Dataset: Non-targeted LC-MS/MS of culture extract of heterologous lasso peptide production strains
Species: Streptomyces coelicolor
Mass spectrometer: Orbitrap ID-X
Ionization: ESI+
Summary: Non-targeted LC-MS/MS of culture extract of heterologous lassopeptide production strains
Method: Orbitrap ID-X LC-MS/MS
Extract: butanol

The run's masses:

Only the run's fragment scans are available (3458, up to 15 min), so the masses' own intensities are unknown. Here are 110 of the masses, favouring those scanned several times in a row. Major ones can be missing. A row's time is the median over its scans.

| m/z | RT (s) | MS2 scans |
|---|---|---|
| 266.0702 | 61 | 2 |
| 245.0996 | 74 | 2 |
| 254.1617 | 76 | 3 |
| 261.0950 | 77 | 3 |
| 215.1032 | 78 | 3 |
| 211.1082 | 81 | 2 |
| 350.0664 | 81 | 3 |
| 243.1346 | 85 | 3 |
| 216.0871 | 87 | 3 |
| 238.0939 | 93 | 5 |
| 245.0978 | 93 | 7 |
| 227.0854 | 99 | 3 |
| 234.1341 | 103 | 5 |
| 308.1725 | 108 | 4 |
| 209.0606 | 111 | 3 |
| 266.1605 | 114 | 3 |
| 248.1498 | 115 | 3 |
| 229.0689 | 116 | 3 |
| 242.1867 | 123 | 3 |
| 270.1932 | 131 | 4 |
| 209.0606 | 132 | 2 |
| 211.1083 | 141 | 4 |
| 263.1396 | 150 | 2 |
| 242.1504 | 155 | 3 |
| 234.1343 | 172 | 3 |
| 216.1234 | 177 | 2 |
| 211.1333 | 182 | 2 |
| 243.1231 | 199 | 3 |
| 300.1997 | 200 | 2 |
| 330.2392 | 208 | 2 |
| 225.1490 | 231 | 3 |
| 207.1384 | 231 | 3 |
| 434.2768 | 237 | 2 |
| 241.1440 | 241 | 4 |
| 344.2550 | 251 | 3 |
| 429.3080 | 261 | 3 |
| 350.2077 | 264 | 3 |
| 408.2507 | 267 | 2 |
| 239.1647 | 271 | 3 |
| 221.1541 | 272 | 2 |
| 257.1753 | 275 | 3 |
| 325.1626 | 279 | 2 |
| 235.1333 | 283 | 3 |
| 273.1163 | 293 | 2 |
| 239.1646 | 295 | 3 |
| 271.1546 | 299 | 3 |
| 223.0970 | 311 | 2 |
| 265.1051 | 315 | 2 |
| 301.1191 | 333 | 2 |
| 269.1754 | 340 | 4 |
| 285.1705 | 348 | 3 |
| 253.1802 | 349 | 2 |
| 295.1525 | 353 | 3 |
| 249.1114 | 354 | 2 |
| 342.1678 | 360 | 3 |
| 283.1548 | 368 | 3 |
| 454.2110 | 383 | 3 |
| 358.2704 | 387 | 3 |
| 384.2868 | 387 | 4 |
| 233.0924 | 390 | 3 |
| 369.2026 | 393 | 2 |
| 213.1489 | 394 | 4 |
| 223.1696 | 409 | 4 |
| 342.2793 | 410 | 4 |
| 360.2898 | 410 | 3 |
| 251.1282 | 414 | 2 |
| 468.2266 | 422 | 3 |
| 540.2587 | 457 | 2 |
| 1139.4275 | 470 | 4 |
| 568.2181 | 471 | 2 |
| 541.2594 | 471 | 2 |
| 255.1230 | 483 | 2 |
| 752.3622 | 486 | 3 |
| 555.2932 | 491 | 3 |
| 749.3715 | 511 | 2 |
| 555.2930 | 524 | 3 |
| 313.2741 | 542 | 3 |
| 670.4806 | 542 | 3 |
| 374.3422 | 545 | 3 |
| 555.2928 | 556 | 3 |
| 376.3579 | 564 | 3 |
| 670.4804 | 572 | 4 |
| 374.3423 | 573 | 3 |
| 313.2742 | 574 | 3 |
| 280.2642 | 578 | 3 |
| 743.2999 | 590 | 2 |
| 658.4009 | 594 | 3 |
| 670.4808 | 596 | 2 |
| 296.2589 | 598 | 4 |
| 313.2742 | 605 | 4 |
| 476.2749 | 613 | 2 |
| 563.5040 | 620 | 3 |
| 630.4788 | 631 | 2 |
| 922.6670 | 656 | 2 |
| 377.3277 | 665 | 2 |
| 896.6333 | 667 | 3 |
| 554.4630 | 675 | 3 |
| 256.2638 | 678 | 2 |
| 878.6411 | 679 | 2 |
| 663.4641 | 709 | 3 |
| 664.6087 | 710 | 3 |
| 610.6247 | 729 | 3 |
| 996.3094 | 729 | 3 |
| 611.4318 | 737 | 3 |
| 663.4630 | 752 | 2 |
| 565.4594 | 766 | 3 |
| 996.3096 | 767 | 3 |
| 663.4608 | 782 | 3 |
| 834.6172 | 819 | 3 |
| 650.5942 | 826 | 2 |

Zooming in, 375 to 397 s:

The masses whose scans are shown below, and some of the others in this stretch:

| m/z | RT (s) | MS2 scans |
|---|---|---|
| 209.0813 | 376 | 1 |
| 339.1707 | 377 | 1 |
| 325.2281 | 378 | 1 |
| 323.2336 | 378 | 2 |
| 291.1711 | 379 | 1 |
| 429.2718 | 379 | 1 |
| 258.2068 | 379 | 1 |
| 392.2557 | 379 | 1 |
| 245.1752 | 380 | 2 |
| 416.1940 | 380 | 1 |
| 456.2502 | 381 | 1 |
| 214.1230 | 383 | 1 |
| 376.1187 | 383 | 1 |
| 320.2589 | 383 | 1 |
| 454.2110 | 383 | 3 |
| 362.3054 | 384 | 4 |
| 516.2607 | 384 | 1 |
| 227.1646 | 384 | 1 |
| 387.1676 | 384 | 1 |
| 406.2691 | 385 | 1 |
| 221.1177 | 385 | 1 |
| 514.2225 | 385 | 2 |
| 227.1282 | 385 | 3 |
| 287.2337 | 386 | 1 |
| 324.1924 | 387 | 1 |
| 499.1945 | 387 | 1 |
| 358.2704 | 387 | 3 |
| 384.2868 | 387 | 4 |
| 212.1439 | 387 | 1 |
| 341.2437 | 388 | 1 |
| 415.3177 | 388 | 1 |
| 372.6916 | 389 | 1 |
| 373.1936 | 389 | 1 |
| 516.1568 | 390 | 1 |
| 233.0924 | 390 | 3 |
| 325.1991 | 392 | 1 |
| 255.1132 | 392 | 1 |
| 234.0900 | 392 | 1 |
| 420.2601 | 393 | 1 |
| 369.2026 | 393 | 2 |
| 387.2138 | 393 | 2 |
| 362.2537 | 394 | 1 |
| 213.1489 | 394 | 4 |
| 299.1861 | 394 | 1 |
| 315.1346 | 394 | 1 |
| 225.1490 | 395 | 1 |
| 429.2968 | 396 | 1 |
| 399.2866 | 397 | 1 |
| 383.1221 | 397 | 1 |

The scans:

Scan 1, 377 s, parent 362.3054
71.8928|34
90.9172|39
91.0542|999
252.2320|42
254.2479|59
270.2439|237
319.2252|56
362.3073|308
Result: Likely C[N+](C)(CCCCCCCCCCCCCC(=O)O)Cc1ccccc1 or a close isomer (C23H40NO2, [M]+). Confidence 0.80.
Fragment ions: 362.3073 C23H40NO2+ precursor; 254.2479 C16H32NO+; 252.2320 C16H30NO+; 91.0542 C7H7+

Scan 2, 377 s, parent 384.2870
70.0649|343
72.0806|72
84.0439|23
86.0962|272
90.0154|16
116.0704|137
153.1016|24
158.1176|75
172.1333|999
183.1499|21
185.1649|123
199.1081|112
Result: The ion is C23H39NNaO2+. Another ion of the same compound would help confirm this. Confidence 0.96.
Fragment ions: 172.1333 C9H18NO2+; 158.1176 C8H16NO2+; 116.0704 C5H10NO2+; 86.0962 C5H12N+; 72.0806 C4H10N+; 70.0649 C4H8N+

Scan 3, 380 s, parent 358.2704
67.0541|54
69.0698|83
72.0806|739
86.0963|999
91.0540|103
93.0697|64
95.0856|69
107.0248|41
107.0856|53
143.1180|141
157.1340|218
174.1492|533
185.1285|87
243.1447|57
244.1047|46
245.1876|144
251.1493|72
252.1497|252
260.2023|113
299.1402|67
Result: Best ion formula, uncertain: C18H36N3O4+. Confidence 0.69.
Candidates for C18H35N3O4 [M+H]+, with the chance of each: Ile-Ile-Leu, CCC(C)C(N)C(=O)NC(C(=O)NC(CC(C)C)C(=O)O)C(C)CC: 0.12; something else: 0.88
Fragment ions: 245.1876 C15H23N3+•; 185.1285 C9H17N2O2+; 174.1492 C9H20NO2+; 157.1340 C8H17N2O+; 143.1180 C7H15N2O+; 107.0856 C8H11+; 107.0248 C5H3N2O+; 95.0856 C7H11+; 93.0697 C7H9+; 91.0540 C7H7+; 86.0963 C5H12N+; 72.0806 C4H10N+; 69.0698 C5H9+; 67.0541 C5H7+

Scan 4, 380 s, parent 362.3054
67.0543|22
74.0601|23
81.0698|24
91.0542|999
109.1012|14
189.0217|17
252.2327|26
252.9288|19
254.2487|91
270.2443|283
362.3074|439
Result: Likely C[N+](C)(CCCCCCCCCCCCCC(=O)O)Cc1ccccc1 or a close isomer (C23H40NO2, [M]+). Confidence 0.80.
Fragment ions: 362.3074 C23H40NO2+ precursor; 254.2487 C16H32NO+; 91.0542 C7H7+

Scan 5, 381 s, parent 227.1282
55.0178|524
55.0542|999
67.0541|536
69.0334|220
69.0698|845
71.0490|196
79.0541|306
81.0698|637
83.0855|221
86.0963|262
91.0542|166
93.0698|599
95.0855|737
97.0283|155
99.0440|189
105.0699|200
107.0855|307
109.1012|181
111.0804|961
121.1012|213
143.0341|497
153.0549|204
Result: Precursor ion composition C12H19O4+; no structure assigned.
Fragment ions: 153.0549 C8H9O3+; 143.0341 C6H7O4+; 121.1012 C9H13+; 111.0804 C7H11O+; 109.1012 C8H13+; 107.0855 C8H11+; 105.0699 C8H9+; 99.0440 C5H7O2+; 97.0283 C5H5O2+; 95.0855 C7H11+; 93.0698 C7H9+; 91.0542 C7H7+; 83.0855 C6H11+; 81.0698 C6H9+; 79.0541 C6H7+; 71.0490 C4H7O+; 69.0698 C5H9+; 69.0334 C4H5O+; 67.0541 C5H7+; 55.0542 C4H7+; 55.0178 C3H3O+

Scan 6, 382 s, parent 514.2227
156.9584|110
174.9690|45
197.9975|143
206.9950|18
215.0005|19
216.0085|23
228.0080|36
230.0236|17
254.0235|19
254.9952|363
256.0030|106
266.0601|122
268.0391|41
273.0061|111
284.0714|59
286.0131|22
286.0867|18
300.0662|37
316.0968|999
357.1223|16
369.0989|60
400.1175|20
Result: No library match. Ranked ion formulas (unconfirmed): C23H36N3O8S+ 0.23.

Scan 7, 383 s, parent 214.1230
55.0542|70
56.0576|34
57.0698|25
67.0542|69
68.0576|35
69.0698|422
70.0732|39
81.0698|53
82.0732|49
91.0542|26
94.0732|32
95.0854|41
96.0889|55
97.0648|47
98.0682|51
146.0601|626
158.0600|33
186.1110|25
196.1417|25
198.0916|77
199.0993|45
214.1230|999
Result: C14H16NO+; most likely C14H15NO as [M+H]+. No structure assigned. Confidence 0.81.
Fragment ions: 214.1230 C14H16NO+ precursor; 198.0916 C13H12NO+; 158.0600 C10H8NO+; 146.0601 C9H8NO+; 97.0648 C6H9O+; 95.0854 C7H11+; 91.0542 C7H7+; 81.0698 C6H9+; 69.0698 C5H9+; 67.0542 C5H7+; 57.0698 C4H9+; 55.0542 C4H7+

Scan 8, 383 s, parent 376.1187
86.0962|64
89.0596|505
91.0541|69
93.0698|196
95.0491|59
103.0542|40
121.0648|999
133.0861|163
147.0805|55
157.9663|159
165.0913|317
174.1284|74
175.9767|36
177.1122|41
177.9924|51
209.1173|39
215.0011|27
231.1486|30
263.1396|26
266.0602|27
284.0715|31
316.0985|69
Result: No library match. No confident formula. Fragments with one fitting formula: 165.0913 C10H13O2+, 133.0861 C6H13O3+, 121.0648 C8H9O+, 95.0491 C6H7O+, 93.0698 C7H9+, 91.0541 C7H7+, 89.0596 C4H9O2+, 86.0962 C5H12N+. Often a marker: 133.0861 (polyethylene glycol unit), 89.0596 (polyethylene glycol unit); isomers are possible.

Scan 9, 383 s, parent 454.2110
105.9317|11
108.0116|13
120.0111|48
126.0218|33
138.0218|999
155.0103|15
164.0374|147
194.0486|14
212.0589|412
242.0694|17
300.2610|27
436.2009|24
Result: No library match. Ranked ion formulas (unconfirmed): C19H36NO9S+ 0.56. Assuming C19H36NO9S+: peaks explained: 212.0589 C6H14NO5S+, 164.0374 C5H10NO3S+, 138.0218 C3H8NO3S+, 120.0111 C3H6NO2S+.

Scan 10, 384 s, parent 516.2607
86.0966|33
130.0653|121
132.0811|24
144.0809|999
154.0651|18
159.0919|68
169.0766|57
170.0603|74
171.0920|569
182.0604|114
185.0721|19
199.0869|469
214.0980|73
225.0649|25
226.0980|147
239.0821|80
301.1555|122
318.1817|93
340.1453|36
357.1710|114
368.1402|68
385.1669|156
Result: Best ion formula, uncertain: C29H34N5O4+. Confidence 0.83.
Fragment ions: 368.1402 C23H18N3O2+; 357.1710 C22H21N4O+; 318.1817 C17H24N3O3+; 301.1555 C17H21N2O3+; 239.0821 C14H11N2O2+; 226.0980 C13H12N3O+; 214.0980 C12H12N3O+; 199.0869 C12H11N2O+; 182.0604 C12H8NO+; 171.0920 C11H11N2+; 170.0603 C11H8NO+; 169.0766 C11H9N2+; 159.0919 C10H11N2+; 144.0809 C10H10N+; 130.0653 C9H8N+

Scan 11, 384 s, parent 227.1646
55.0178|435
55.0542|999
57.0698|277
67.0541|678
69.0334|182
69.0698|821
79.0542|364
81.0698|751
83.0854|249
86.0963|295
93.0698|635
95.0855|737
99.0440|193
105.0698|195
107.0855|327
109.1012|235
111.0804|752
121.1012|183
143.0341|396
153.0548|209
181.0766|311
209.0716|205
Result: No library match. No confident formula. Fragments with one fitting formula: 121.1012 C9H13+, 111.0804 C7H11O+, 109.1012 C8H13+, 107.0855 C8H11+, 99.0440 C5H7O2+, 95.0855 C7H11+, 93.0698 C7H9+, 83.0854 C6H11+, 81.0698 C6H9+, 79.0542 C6H7+, 69.0698 C5H9+, 69.0334 C4H5O+, 67.0541 C5H7+, 57.0698 C4H9+, 55.0542 C4H7+, 55.0178 C3H3O+.

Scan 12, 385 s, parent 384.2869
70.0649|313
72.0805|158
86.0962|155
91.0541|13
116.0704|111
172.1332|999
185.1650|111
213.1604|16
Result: The ion is C23H39NNaO2+. Another ion of the same compound would help confirm this. Confidence 0.91.
Fragment ions: 172.1332 C9H18NO2+; 116.0704 C5H10NO2+; 86.0962 C5H12N+; 72.0805 C4H10N+; 70.0649 C4H8N+

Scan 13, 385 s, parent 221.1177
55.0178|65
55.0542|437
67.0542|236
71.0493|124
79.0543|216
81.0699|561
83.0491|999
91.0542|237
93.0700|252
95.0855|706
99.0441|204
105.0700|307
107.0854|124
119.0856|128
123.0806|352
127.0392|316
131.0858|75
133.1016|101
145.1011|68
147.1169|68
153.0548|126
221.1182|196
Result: The ion is C13H17O3+. Confidence 1.00.
Fragment ions: 221.1182 C13H17O3+ precursor; 153.0548 C8H9O3+; 147.1169 C11H15+; 145.1011 C11H13+; 133.1016 C10H13+; 131.0858 C10H11+; 127.0392 C6H7O3+; 123.0806 C8H11O+; 119.0856 C9H11+; 107.0854 C8H11+; 105.0700 C8H9+; 99.0441 C5H7O2+; 95.0855 C7H11+; 93.0700 C7H9+; 91.0542 C7H7+; 83.0491 C5H7O+; 81.0699 C6H9+; 79.0543 C6H7+; 71.0493 C4H7O+; 67.0542 C5H7+; 55.0542 C4H7+; 55.0178 C3H3O+

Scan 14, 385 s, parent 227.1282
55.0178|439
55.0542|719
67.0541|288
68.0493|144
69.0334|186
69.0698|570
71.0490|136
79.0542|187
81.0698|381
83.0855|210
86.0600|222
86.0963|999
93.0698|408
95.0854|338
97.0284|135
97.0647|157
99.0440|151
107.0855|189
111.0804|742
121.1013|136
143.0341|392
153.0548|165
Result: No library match. No confident formula. Losses from the precursor: C5H8O4 to 95.0854, C6H10O4 to 81.0698. Fragments with one fitting formula: 153.0548 C8H9O3+, 121.1013 C9H13+, 111.0804 C7H11O+, 107.0855 C8H11+, 99.0440 C5H7O2+, 97.0647 C6H9O+, 97.0284 C5H5O2+, 95.0854 C7H11+, 93.0698 C7H9+, 86.0963 C5H12N+, 83.0855 C6H11+, 81.0698 C6H9+, 79.0542 C6H7+, 71.0490 C4H7O+, 69.0698 C5H9+, 69.0334 C4H5O+, 68.0493 C4H6N+, 67.0541 C5H7+, 55.0542 C4H7+, 55.0178 C3H3O+. Often a marker: 86.0963 (leucine or isoleucine immonium); isomers are possible.

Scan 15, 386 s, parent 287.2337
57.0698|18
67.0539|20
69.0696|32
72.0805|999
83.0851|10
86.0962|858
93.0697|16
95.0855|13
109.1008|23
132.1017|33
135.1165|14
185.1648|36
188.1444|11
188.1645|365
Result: C15H31N2O3+; most likely C15H30N2O3 as [M+H]+. No structure assigned. Confidence 0.99.
Fragment ions: 188.1645 C10H22NO2+; 86.0962 C5H12N+; 72.0805 C4H10N+

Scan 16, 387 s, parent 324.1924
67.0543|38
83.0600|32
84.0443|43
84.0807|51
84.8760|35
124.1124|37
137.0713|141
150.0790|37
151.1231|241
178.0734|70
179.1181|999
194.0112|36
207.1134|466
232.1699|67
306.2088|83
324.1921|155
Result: C16H26N3O4+; most likely C16H25N3O4 as [M+H]+. No structure assigned. Confidence 0.86. Likely class: Carboxylic acids and derivatives.
Fragment ions: 324.1921 C16H26N3O4+ precursor; 232.1699 C15H22NO+; 207.1134 C11H15N2O2+; 179.1181 C10H15N2O+; 151.1231 C9H15N2+; 137.0713 C7H9N2O+; 84.0807 C5H10N+; 84.0443 C4H6NO+

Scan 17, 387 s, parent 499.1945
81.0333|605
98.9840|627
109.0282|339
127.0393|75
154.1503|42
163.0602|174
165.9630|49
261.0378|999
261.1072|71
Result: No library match. No confident formula. Fragments with one fitting formula: 163.0602 C6H11O5+, 127.0393 C6H7O3+, 109.0282 C6H5O2+, 81.0333 C5H5O+. Often a marker: 163.0602 (hexose oxonium); isomers are possible.

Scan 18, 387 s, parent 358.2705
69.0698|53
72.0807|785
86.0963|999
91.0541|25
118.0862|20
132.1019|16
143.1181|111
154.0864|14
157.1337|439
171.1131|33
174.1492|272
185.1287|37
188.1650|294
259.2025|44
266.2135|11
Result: C18H36N3O4+; most likely C18H35N3O4 as [M+H]+. No structure assigned. Confidence 0.94. Likely class: Polypeptides.
Fragment ions: 259.2025 C13H27N2O3+; 188.1650 C10H22NO2+; 174.1492 C9H20NO2+; 157.1337 C8H17N2O+; 143.1181 C7H15N2O+; 86.0963 C5H12N+; 72.0807 C4H10N+; 69.0698 C5H9+

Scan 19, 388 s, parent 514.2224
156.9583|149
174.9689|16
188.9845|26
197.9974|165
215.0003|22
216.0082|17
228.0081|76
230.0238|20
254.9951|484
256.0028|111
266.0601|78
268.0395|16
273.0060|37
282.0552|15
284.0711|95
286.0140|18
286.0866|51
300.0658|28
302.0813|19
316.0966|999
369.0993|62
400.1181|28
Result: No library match. Ranked ion formulas (unconfirmed): C23H36N3O8S+ 0.23.

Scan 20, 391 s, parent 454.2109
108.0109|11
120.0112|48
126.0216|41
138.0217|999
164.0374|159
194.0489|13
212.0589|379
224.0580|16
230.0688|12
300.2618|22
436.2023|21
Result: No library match. Ranked ion formulas (unconfirmed): C19H36NO9S+ 0.57. Top candidate: [M+H]+ of C19H35NO9S. Assuming C19H36NO9S+: assigned ions: 212.0589 C6H14NO5S+, 164.0374 C5H10NO3S+, 138.0217 C3H8NO3S+, 126.0216 C2H8NO3S+, 120.0112 C3H6NO2S+.

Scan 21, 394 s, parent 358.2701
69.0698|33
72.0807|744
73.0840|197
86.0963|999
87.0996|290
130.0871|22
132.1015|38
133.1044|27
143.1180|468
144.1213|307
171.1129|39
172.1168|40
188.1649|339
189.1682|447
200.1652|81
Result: C18H36N3O4+; most likely C18H35N3O4 as [M+H]+. No structure assigned. Confidence 0.72.
Candidates for C18H35N3O4 [M+H]+, with the chance of each: Ile-Ile-Ile, CCC(C)C(N)C(=O)NC(C(=O)NC(C(=O)O)C(C)CC)C(C)CC: 0.14; Leu-leu-leu, CC(C)CC(N)C(=O)NC(CC(C)C)C(=O)NC(CC(C)C)C(=O)O: 0.10; something else: 0.76
Fragment ions: 200.1652 C11H22NO2+; 188.1649 C10H22NO2+; 143.1180 C7H15N2O+; 86.0963 C5H12N+; 72.0807 C4H10N+

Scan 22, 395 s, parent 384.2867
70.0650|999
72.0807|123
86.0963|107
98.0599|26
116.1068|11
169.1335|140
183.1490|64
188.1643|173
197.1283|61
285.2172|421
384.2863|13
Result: C20H38N3O4+; most likely C20H37N3O4 as [M+H]+. No structure assigned. Confidence 0.99. Likely class: Polypeptides.
Fragment ions: 384.2863 C20H38N3O4+ precursor; 285.2172 C15H29N2O3+; 197.1283 C10H17N2O2+; 188.1643 C10H22NO2+; 183.1490 C10H19N2O+; 169.1335 C9H17N2O+; 86.0963 C5H12N+; 72.0807 C4H10N+; 70.0650 C4H8N+

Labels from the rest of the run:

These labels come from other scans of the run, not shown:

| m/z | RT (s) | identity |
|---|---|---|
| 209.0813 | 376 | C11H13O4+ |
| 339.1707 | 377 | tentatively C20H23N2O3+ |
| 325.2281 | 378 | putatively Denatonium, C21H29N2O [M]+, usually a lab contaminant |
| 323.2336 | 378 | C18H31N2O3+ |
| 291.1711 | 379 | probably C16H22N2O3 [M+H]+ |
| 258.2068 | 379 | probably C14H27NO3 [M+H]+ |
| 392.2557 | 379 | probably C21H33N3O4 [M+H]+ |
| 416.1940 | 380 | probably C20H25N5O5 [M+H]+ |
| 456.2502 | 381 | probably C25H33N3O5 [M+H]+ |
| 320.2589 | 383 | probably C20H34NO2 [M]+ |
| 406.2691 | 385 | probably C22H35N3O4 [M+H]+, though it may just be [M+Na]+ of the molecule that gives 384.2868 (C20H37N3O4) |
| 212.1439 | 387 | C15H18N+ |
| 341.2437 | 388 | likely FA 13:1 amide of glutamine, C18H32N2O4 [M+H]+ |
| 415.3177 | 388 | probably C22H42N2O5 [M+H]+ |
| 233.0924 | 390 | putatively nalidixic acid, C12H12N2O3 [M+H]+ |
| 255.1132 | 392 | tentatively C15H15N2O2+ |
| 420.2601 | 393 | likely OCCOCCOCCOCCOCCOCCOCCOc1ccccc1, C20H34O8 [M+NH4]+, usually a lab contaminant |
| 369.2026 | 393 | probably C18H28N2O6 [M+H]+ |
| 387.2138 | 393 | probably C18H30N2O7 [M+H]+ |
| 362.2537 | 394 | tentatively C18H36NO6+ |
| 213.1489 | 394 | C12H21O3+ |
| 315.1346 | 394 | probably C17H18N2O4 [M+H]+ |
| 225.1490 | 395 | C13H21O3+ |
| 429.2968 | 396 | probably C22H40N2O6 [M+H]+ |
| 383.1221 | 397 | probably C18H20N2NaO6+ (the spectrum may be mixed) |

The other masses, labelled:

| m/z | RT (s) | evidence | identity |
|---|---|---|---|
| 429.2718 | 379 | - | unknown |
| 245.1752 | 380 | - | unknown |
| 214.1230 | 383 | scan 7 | probably C14H15NO [M+H]+ |
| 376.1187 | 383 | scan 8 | unknown |
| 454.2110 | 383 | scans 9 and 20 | unknown |
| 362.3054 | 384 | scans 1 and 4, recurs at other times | likely C[N+](C)(CCCCCCCCCCCCCC(=O)O)Cc1ccccc1 or an isomer, C23H40NO2 [M]+ (perhaps background, or a peak's tail) |
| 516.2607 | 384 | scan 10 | tentatively C29H34N5O4+ |
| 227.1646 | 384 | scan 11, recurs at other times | unknown (perhaps background, or a peak's tail) |
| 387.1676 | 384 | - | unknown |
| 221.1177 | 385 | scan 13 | C13H17O3+ |
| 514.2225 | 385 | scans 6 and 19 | unknown |
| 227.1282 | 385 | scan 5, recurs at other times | C12H19O4+ (perhaps background, or a peak's tail) |
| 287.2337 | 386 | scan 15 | probably C15H30N2O3 [M+H]+ |
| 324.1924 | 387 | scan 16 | probably C16H25N3O4 [M+H]+ |
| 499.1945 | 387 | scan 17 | unknown |
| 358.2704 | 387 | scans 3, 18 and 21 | probably C18H35N3O4 [M+H]+ |
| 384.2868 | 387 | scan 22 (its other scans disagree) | probably C20H37N3O4 [M+H]+ |
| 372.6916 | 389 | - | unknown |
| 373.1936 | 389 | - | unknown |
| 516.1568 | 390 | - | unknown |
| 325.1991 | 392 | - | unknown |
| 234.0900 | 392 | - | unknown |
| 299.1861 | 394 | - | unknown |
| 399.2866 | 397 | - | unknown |